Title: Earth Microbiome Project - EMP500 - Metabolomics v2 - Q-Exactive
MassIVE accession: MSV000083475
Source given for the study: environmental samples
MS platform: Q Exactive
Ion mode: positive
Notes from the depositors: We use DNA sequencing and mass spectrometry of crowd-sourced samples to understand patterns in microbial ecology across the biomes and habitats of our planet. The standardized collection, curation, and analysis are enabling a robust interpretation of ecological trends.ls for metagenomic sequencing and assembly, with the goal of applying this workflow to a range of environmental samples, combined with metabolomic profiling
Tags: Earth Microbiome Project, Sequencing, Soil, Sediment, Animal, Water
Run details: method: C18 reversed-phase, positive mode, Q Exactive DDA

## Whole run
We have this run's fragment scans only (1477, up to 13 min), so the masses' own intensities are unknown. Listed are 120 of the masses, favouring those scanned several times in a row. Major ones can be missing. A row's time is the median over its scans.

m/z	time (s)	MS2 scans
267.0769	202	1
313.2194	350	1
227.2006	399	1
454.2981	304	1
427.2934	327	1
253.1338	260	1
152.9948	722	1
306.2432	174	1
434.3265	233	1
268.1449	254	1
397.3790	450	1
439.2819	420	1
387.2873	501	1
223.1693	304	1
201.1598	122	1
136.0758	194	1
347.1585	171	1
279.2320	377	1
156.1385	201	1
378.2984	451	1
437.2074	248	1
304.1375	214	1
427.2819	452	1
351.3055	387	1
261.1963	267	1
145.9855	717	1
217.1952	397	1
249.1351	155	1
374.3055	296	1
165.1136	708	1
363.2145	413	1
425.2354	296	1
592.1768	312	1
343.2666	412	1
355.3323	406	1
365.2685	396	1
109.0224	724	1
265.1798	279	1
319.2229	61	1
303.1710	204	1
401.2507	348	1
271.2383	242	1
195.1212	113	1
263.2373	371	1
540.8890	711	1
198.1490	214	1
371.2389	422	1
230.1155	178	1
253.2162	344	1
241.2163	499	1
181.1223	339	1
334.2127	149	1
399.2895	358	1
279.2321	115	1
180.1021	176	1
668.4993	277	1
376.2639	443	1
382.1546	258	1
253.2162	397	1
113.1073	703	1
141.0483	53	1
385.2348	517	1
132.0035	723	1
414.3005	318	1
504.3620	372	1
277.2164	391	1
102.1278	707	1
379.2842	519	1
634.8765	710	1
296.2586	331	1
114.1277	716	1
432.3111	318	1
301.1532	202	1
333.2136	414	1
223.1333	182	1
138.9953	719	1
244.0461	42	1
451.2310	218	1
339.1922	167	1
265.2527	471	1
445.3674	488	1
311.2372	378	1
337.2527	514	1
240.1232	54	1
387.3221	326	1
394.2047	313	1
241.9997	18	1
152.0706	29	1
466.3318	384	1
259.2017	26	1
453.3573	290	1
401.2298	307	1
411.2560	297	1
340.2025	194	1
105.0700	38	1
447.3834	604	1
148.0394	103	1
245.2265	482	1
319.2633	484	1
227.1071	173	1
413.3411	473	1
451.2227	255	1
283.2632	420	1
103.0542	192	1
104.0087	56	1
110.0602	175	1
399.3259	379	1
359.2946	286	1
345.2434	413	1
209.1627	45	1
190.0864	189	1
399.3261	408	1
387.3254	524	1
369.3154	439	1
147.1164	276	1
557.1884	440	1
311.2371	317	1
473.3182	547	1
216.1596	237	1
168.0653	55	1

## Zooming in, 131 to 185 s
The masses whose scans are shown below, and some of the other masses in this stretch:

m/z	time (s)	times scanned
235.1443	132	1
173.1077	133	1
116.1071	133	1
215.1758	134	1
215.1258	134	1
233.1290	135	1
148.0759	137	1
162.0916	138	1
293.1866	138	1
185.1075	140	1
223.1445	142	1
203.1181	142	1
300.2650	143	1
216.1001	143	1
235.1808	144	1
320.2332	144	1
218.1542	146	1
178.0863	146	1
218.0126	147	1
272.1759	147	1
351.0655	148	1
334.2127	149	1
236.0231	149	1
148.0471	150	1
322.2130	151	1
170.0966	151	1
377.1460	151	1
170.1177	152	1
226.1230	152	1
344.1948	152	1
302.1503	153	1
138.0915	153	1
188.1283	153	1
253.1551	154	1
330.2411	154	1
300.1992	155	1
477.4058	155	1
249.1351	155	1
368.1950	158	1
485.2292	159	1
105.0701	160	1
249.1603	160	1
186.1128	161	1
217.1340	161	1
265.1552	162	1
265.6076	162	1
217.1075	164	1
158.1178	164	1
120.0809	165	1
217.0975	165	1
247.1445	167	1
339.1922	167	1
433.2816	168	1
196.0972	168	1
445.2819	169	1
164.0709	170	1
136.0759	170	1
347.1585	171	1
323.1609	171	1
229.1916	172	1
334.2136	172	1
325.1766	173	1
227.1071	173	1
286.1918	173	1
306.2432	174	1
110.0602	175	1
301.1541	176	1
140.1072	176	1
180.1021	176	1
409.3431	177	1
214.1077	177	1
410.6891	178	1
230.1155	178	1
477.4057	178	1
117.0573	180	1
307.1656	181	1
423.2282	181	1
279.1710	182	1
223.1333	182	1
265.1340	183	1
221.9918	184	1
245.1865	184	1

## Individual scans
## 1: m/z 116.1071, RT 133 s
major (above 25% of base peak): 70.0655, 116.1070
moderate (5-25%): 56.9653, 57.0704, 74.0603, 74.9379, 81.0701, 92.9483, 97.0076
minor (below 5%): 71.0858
The ion is C6H14NO+.
Peak assignments: 116.1070 precursor | 81.0701 C6H9+ loss of H2O + NH3 | 74.0603 C3H8NO+ loss of C3H6 | 71.0858 C5H11+ loss of CH3NO | 70.0655 C4H8N+ loss of C2H6O | 57.0704 C4H9+ loss of C2H5NO

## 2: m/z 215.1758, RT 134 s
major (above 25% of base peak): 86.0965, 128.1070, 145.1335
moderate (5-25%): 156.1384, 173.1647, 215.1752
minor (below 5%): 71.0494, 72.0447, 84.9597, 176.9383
Level 3: related to the [M+H]+ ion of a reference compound, CCC(=O)NCCCCCNC(C)=O, with +CH2 (+14.0157 Da). Formula C11H22N2O2, [M+H]+. Most simply one more CH2 (methylated form or homolog), position undetermined.
Peak assignments: 215.1752 precursor | 173.1647 C9H21N2O+ loss of C2H2O | 156.1384 C9H18NO+ loss of C2H5NO | 145.1335 C7H17N2O+ loss of C4H6O | 128.1070 C7H14NO+ loss of C4H9NO | 86.0965 C5H12N+ | 72.0447 C3H6NO+ | 71.0494 C4H7O+

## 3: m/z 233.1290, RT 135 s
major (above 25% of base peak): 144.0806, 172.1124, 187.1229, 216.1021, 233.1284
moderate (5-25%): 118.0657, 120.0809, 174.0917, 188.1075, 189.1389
The ion is C13H17N2O2+.
Peak assignments: 233.1284 precursor | 216.1021 C13H14NO2+ loss of NH3 | 189.1389 C12H17N2+ loss of CO2 | 188.1075 C12H14NO+ loss of CH3NO | 187.1229 C12H15N2+ loss of CH2O2 | 174.0917 C11H12NO+ loss of C2H5NO | 172.1124 C12H14N+ loss of CH3NO2 | 144.0806 C10H10N+ loss of C3H7NO2 | 120.0809 C8H10N+ | 118.0657 C8H8N+

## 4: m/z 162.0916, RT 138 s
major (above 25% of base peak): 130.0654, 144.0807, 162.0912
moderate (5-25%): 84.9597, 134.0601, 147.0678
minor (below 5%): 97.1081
Likely formula C10H11NO ([M+H]+, ion C10H12NO+).
Peak assignments: 162.0912 precursor | 147.0678 C9H9NO+• | 144.0807 C10H10N+ loss of H2O | 134.0601 C8H8NO+ loss of C2H4 | 130.0654 C9H8N+ loss of CH4O

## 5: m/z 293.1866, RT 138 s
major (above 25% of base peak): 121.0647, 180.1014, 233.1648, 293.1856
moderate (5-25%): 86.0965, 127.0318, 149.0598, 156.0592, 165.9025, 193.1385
Formula candidates: C16H25N2O3+ 0.54. The first would be C16H24N2O3 as [M+H]+. If C16H25N2O3+: assigned ions: 233.1648 C14H21N2O+, 180.1014 C10H14NO2+, 149.0598 C9H9O2+, 121.0647 C8H9O+, 86.0965 C5H12N+. Losses from the precursor: C2H4O2 to 233.1648.

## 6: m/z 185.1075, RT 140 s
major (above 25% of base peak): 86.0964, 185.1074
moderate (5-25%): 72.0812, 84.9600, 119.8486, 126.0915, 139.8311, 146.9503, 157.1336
Tentative composition C12H13N2+.

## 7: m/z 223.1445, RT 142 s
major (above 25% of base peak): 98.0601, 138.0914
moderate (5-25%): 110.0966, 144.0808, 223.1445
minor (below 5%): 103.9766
The ion is C12H19N2O2+.
Peak assignments: 223.1445 precursor | 144.0808 C10H10N+ | 138.0914 C8H12NO+ loss of C4H7NO | 110.0966 C7H12N+ | 98.0601 C5H8NO+

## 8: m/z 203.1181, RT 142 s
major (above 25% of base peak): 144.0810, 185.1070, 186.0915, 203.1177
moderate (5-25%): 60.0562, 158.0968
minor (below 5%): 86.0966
Likely formula C12H14N2O ([M+H]+, ion C12H15N2O+).
Peak assignments: 203.1177 precursor | 186.0915 C12H12NO+ loss of NH3 | 185.1070 C12H13N2+ loss of H2O | 158.0968 C11H12N+ loss of CH3NO | 144.0810 C10H10N+ loss of C2H5NO

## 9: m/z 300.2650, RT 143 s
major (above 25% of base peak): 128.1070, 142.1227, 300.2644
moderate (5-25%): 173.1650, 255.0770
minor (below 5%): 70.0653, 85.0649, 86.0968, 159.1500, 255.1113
The ion is C16H34N3O2+.
Peak assignments: 300.2644 precursor | 173.1650 C9H21N2O+ | 159.1500 C8H19N2O+ | 142.1227 C8H16NO+ | 128.1070 C7H14NO+

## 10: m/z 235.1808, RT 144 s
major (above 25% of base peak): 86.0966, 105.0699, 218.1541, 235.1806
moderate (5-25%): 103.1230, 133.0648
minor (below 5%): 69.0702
Likely formula C14H22N2O ([M+H]+, ion C14H23N2O+).
Possible structures for C14H22N2O [M+H]+ (probability): 0.13 N-(5-aminopentyl)-3-phenylpropanamide, NCCCCCNC(=O)CCc1ccccc1 (in silico) | 0.04 N-(5-aminopentyl)-2-(4-methylphenyl)acetamide, Cc1ccc(CC(=O)NCCCCCN)cc1 | 0.83 other
Peak assignments: 235.1806 precursor | 218.1541 C14H20NO+ loss of NH3 | 133.0648 C9H9O+ | 105.0699 C8H9+ | 103.1230 C5H15N2+ | 86.0966 C5H12N+

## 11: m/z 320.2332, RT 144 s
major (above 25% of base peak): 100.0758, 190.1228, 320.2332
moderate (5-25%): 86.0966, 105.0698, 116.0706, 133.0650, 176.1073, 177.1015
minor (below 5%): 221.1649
Tentative composition C18H30N3O2+.
Peak assignments: 320.2332 precursor | 221.1649 C13H21N2O+ loss of C5H9NO | 190.1228 C12H16NO+ | 177.1015 C10H13N2O+ | 176.1073 C11H14NO+ | 133.0650 C9H9O+ | 116.0706 C5H10NO2+ | 105.0698 C8H9+ | 100.0758 C5H10NO+ | 86.0966 C5H12N+

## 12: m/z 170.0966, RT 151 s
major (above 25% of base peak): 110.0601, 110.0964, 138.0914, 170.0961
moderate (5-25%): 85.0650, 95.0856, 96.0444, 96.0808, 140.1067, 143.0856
Tentative composition C12H12N+. Some main peaks are unassigned, so the spectrum may be mixed.

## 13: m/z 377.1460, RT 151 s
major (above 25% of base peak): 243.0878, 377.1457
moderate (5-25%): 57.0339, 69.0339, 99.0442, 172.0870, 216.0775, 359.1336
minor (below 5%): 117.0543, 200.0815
Riboflavin, C17H20N4O6, [M+H]+, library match (level 2). SMILES Cc1cc2nc3c(=O)[nH]c(=O)nc-3n(CC(O)C(O)C(O)CO)c2cc1C.
Peak assignments: 377.1457 precursor | 243.0878 C12H11N4O2+ | 216.0775 C11H10N3O2+ | 200.0815 C11H10N3O+ | 172.0870 C10H10N3+ | 117.0543 C5H9O3+ | 99.0442 C5H7O2+ | 69.0339 C4H5O+ | 57.0339 C3H5O+

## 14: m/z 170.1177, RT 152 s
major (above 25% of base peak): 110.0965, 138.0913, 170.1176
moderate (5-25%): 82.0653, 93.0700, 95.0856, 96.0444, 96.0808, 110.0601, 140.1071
The ion is C9H16NO2+.
Peak assignments: 170.1176 precursor | 140.1071 C8H14NO+ loss of CH2O | 138.0913 C8H12NO+ loss of CH4O | 110.0965 C7H12N+ loss of C2H4O2 | 110.0601 C6H8NO+ loss of C3H8O | 96.0808 C6H10N+ loss of C3H6O2 | 96.0444 C5H6NO+ loss of C4H10O | 95.0856 C7H11+ loss of C2H5NO2 | 93.0700 C7H9+ loss of C2H7NO2 | 82.0653 C5H8N+ loss of C4H8O2

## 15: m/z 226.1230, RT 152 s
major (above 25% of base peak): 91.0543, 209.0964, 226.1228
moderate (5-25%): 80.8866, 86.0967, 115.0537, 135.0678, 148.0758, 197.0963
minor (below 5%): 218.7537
Likely formula C15H15NO ([M+H]+, ion C15H16NO+).
Possible structures for C15H15NO [M+H]+ (probability): 0.27 1-phenyl-1,2,3,4-tetrahydroisoquinolin-6-ol, Oc1ccc2c(c1)CCNC2c1ccccc1 | 0.03 1-phenyl-1,2,3,4-tetrahydroisoquinolin-8-ol, Oc1cccc2c1C(c1ccccc1)NCC2 | 0.03 Oc1ccc2c(c1)C(c1ccccc1)NCC2 (in silico) | 0.67 other
Peak assignments: 226.1228 precursor | 209.0964 C15H13O+ loss of NH3 | 197.0963 C14H13O+ loss of CH3N | 148.0758 C9H10NO+ loss of C6H6 | 115.0537 C9H7+ | 91.0543 C7H7+

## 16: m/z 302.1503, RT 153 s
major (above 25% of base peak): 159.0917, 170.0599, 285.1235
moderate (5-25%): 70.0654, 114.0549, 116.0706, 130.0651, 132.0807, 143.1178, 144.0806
Tentative: trp-pro (C16H19N3O3, [M+H]+), NC(Cc1c[nH]c2ccccc12)C(=O)N1CCCC1C(=O)O, or a close isomer.
Peak assignments: 285.1235 C16H17N2O3+ loss of NH3 | 170.0599 C11H8NO+ | 159.0917 C10H11N2+ | 144.0806 C10H10N+ | 132.0807 C9H10N+

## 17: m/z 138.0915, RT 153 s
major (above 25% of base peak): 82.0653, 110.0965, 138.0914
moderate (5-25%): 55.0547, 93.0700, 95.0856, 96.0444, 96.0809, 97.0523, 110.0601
The ion is C8H12NO+.
Peak assignments: 138.0914 precursor | 110.0965 C7H12N+ loss of CO | 110.0601 C6H8NO+ loss of C2H4 | 96.0809 C6H10N+ loss of C2H2O | 96.0444 C5H6NO+ loss of C3H6 | 95.0856 C7H11+ loss of HNCO | 93.0700 C7H9+ loss of CH3NO | 82.0653 C5H8N+ loss of C3H4O | 55.0547 C4H7+ loss of C4H5NO

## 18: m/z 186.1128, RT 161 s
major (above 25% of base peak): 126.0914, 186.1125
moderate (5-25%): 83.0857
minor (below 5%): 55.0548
The ion is C9H16NO3+.
Peak assignments: 186.1125 precursor | 126.0914 C7H12NO+ loss of C2H4O2 | 83.0857 C6H11+

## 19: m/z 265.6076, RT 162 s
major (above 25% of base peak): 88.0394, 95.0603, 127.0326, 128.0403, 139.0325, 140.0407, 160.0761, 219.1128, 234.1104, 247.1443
Not annotated.

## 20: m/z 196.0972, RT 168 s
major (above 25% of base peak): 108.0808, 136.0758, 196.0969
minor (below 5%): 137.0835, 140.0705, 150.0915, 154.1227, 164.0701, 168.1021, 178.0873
The ion is C10H14NO3+.
Peak assignments: 196.0969 precursor | 168.1021 C9H14NO2+ loss of CO | 164.0701 C9H10NO2+ loss of CH4O | 150.0915 C9H12NO+ loss of CH2O2 | 140.0705 C7H10NO2+ loss of C3H4O | 137.0835 C8H11NO+• | 136.0758 C8H10NO+ loss of C2H4O2 | 108.0808 C7H10N+ loss of C3H4O3

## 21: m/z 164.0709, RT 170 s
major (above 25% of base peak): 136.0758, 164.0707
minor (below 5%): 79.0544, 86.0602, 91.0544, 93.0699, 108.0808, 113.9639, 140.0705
The ion is C9H10NO2+.
Peak assignments: 164.0707 precursor | 136.0758 C8H10NO+ loss of CO

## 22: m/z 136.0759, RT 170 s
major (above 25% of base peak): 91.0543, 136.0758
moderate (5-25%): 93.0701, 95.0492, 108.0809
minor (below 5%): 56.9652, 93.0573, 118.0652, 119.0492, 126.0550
The ion is C8H10NO+.
Peak assignments: 136.0758 precursor | 119.0492 C8H7O+ loss of NH3 | 118.0652 C8H8N+ loss of H2O | 108.0809 C7H10N+ loss of CO | 95.0492 C6H7O+ loss of C2H3N | 93.0701 C7H9+ loss of HNCO | 91.0543 C7H7+ loss of CH3NO

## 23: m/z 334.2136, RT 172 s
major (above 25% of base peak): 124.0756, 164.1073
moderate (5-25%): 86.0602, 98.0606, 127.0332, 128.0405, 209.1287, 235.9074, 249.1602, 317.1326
Likely formula C18H27N3O3 ([M+H]+, ion C18H28N3O3+).
Possible structures for C18H27N3O3 [M+H]+ (probability): 0.07 O=C1CCCN1C=CCC(CCN1CCCC1=O)N1CCCC1=O (in silico) | 0.03 O=C1CCCN1C1CC(N2CCCC2=O)CC(N2CCCC2=O)C1 (in silico) | 0.90 other
Peak assignments: 249.1602 C14H21N2O2+ loss of C4H7NO | 209.1287 C11H17N2O2+ | 164.1073 C10H14NO+ | 124.0756 C7H10NO+ | 98.0606 C5H8NO+ | 86.0602 C4H8NO+

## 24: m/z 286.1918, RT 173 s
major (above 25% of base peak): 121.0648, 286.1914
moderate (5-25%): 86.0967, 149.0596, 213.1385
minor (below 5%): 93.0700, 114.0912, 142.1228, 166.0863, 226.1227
Likely formula C17H23N3O ([M+H]+, ion C17H24N3O+).
Possible structures for C17H23N3O [M+H]+ (probability): 0.38 N-[5-(quinolin-8-ylamino)pentyl]propanamide, CCC(=O)NCCCCCNc1cccc2cccnc12 | 0.28 Mepyramine, COc1ccc(CN(CCN(C)C)c2ccccn2)cc1 | 0.34 other
Peak assignments: 286.1914 precursor | 226.1227 C15H16NO+ loss of C2H8N2 | 213.1385 C14H17N2+ loss of C3H7NO | 121.0648 C8H9O+ | 86.0967 C5H12N+

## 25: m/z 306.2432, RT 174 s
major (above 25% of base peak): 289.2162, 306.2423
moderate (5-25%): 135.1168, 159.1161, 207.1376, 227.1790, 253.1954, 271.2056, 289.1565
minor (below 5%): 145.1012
The ion is C19H32NO2+.
Peak assignments: 306.2423 precursor | 289.2162 C19H29O2+ loss of NH3 | 271.2056 C19H27O+ loss of H2O + NH3 | 253.1954 C19H25+ loss of 2 H2O + NH3 | 227.1790 C17H23+ | 207.1376 C13H19O2+ loss of C6H13N | 159.1161 C12H15+ | 145.1012 C11H13+

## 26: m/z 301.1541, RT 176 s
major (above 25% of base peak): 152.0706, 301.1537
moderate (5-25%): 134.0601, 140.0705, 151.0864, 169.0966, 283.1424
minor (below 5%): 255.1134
The ion is C17H21N2O3+.
Peak assignments: 301.1537 precursor | 169.0966 C8H13N2O2+ | 152.0706 C8H10NO2+ | 151.0864 C8H11N2O+ | 140.0705 C7H10NO2+ | 134.0601 C8H8NO+

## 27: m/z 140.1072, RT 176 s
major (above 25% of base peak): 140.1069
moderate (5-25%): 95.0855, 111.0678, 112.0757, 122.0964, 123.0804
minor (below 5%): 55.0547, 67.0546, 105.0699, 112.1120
The ion is C8H14NO+.
Peak assignments: 140.1069 precursor | 123.0804 C8H11O+ loss of NH3 | 122.0964 C8H12N+ loss of H2O | 112.1120 C7H14N+ loss of CO | 112.0757 C6H10NO+ loss of C2H4 | 105.0699 C8H9+ loss of H2O + NH3 | 95.0855 C7H11+ loss of CH3NO | 67.0546 C5H7+ loss of C3H7NO | 55.0547 C4H7+ loss of C4H7NO

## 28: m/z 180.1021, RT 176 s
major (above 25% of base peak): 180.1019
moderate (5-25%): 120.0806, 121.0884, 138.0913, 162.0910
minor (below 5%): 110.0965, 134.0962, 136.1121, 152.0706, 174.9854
The ion is C10H14NO2+.
Peak assignments: 180.1019 precursor | 162.0910 C10H12NO+ loss of H2O | 152.0706 C8H10NO2+ loss of C2H4 | 138.0913 C8H12NO+ loss of C2H2O | 136.1121 C9H14N+ loss of CO2 | 134.0962 C9H12N+ loss of CH2O2 | 120.0806 C8H10N+ loss of C2H4O2 | 110.0965 C7H12N+ loss of C3H2O2

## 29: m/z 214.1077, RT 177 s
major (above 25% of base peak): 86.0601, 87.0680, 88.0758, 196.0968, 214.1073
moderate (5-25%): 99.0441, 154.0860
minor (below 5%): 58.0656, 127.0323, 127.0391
The ion is C10H16NO4+.
Peak assignments: 214.1073 precursor | 196.0968 C10H14NO3+ loss of H2O | 154.0860 C8H12NO2+ loss of C2H4O2 | 99.0441 C5H7O2+ | 88.0758 C4H10NO+ | 86.0601 C4H8NO+ | 58.0656 C3H8N+

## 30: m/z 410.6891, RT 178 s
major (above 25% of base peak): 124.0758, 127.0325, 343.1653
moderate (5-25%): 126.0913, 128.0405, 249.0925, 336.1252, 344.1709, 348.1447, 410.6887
Fragments with one fitting formula: 126.0913 C7H12NO+, 124.0758 C7H10NO+.

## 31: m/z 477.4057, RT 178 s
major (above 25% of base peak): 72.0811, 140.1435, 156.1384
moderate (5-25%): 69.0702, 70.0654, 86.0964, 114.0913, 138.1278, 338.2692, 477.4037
Formula C29H52N2O3 ([M+H]+), rings plus double bonds: 5. No structure assigned.
Peak assignments: 477.4037 precursor | 338.2692 C20H36NO3+ | 156.1384 C9H18NO+ | 140.1435 C9H18N+ | 138.1278 C9H16N+ | 114.0913 C6H12NO+ | 86.0964 C5H12N+ | 72.0811 C4H10N+ | 70.0654 C4H8N+ | 69.0702 C5H9+

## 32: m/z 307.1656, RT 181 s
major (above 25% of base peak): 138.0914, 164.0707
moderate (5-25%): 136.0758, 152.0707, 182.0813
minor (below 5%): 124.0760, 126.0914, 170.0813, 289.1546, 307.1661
The ion is C16H23N2O4+.
Peak assignments: 307.1661 precursor | 182.0813 C9H12NO3+ | 170.0813 C8H12NO3+ | 164.0707 C9H10NO2+ | 152.0707 C8H10NO2+ | 138.0914 C8H12NO+ | 136.0758 C8H10NO+ | 126.0914 C7H12NO+

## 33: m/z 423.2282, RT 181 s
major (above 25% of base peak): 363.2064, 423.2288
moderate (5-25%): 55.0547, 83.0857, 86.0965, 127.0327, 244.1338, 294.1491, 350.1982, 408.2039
Likely formula C25H30N2O4 ([M+H]+, ion C25H31N2O4+).
Peak assignments: 423.2288 precursor | 408.2039 C24H28N2O4+• | 363.2064 C23H27N2O2+ loss of C2H4O2 | 350.1982 C22H26N2O2+• | 294.1491 C19H20NO2+ | 244.1338 C15H18NO2+ | 86.0965 C5H12N+ | 83.0857 C6H11+ | 55.0547 C4H7+

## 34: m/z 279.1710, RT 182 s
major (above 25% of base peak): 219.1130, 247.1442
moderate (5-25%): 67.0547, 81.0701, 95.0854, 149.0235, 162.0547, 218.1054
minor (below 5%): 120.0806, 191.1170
Tentative composition C15H23N2O3+.
Peak assignments: 247.1442 C14H19N2O2+ loss of CH4O | 219.1130 C12H15N2O2+ loss of C3H8O | 191.1170 C11H15N2O+ loss of C4H8O2 | 162.0547 C9H8NO2+ | 149.0235 C8H5O3+ | 120.0806 C8H10N+ | 95.0854 C7H11+ | 81.0701 C6H9+ | 67.0547 C5H7+

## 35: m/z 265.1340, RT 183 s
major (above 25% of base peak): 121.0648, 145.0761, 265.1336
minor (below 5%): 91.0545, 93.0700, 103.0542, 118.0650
Likely formula C17H16N2O ([M+H]+, ion C17H17N2O+).
Possible structures for C17H16N2O [M+H]+ (probability): 0.13 Oc1ccc(CCN=Cc2c[nH]c3ccccc23)cc1 (in silico) | 0.87 other
Peak assignments: 265.1336 precursor | 145.0761 C9H9N2+ | 121.0648 C8H9O+ | 93.0700 C7H9+

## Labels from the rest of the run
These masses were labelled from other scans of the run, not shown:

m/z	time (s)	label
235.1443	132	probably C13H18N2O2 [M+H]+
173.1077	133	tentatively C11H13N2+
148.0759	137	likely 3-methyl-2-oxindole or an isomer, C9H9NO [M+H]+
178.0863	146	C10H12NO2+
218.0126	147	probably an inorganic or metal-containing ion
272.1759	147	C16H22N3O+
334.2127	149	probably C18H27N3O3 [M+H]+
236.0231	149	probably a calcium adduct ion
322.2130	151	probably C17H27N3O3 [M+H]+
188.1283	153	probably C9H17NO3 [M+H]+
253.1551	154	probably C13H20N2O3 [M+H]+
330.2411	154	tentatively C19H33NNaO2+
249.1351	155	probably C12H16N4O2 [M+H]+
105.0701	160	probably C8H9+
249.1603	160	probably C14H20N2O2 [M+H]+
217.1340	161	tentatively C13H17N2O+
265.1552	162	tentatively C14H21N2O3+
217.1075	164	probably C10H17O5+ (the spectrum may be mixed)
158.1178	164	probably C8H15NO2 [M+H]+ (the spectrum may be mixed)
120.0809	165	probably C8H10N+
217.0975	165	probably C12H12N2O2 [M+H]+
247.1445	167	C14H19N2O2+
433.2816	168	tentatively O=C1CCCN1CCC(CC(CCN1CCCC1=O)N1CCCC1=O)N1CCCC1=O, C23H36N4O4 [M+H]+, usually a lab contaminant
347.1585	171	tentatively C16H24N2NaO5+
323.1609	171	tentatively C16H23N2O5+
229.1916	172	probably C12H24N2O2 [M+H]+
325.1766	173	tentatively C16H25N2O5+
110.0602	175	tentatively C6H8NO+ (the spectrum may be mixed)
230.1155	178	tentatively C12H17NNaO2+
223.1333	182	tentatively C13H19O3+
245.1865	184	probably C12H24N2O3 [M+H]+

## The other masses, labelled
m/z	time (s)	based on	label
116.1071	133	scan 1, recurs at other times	C6H14NO+ (perhaps background, or a peak's tail)
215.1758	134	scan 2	probably C11H22N2O2 [M+H]+
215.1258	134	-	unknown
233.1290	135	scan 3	C13H17N2O2+
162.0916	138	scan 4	probably C10H11NO [M+H]+
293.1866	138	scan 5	unknown
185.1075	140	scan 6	tentatively C12H13N2+
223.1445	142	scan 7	C12H19N2O2+
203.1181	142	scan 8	probably C12H14N2O [M+H]+
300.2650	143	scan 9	C16H34N3O2+
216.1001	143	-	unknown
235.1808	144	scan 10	probably C14H22N2O [M+H]+
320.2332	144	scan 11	tentatively C18H30N3O2+
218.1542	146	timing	probably [M+H-NH3]+ of the molecule that gives 235.1808 (C14H22N2O)
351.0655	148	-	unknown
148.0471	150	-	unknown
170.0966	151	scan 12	tentatively C12H12N+ (the spectrum may be mixed)
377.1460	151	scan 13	putatively Riboflavin, C17H20N4O6 [M+H]+
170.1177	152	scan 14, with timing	probably [M+H-H2O]+ of the molecule that gives 188.1283 (C9H17NO3)
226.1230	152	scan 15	probably C15H15NO [M+H]+
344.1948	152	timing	probably [M+Na]+ of the molecule that gives 322.2130 (C17H27N3O3)
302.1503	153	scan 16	tentatively trp-pro or an isomer, C16H19N3O3 [M+H]+
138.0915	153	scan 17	C8H12NO+
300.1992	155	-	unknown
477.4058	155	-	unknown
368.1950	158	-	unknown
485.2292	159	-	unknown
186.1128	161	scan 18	C9H16NO3+
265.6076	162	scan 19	unknown
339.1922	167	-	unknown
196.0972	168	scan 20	C10H14NO3+
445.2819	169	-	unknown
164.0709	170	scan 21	C9H10NO2+
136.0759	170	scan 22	C8H10NO+
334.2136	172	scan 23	probably C18H27N3O3 [M+H]+
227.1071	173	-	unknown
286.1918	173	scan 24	probably C17H23N3O [M+H]+
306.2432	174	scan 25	C19H32NO2+
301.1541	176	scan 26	C17H21N2O3+
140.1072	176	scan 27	C8H14NO+
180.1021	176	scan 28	C10H14NO2+
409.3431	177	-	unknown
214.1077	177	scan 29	C10H16NO4+
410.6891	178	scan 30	unknown
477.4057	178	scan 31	probably C29H52N2O3 [M+H]+
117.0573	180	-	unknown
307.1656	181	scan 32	C16H23N2O4+
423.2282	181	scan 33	probably C25H30N2O4 [M+H]+
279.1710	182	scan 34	tentatively C15H23N2O3+
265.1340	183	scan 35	probably C17H16N2O [M+H]+
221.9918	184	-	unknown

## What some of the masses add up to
- At 144 s, 2 masses probably come from one molecule, C14H22N2O: 235.1808 [M+H]+ and 218.1542 [M+H-NH3]+.
- At 151 s, 2 masses probably come from one molecule, C17H27N3O3: 322.2130 [M+H]+ and 344.1948 [M+Na]+.
- At 153 s, 2 masses probably come from one molecule, C9H17NO3: 188.1283 [M+H]+ and 170.1177 [M+H-H2O]+.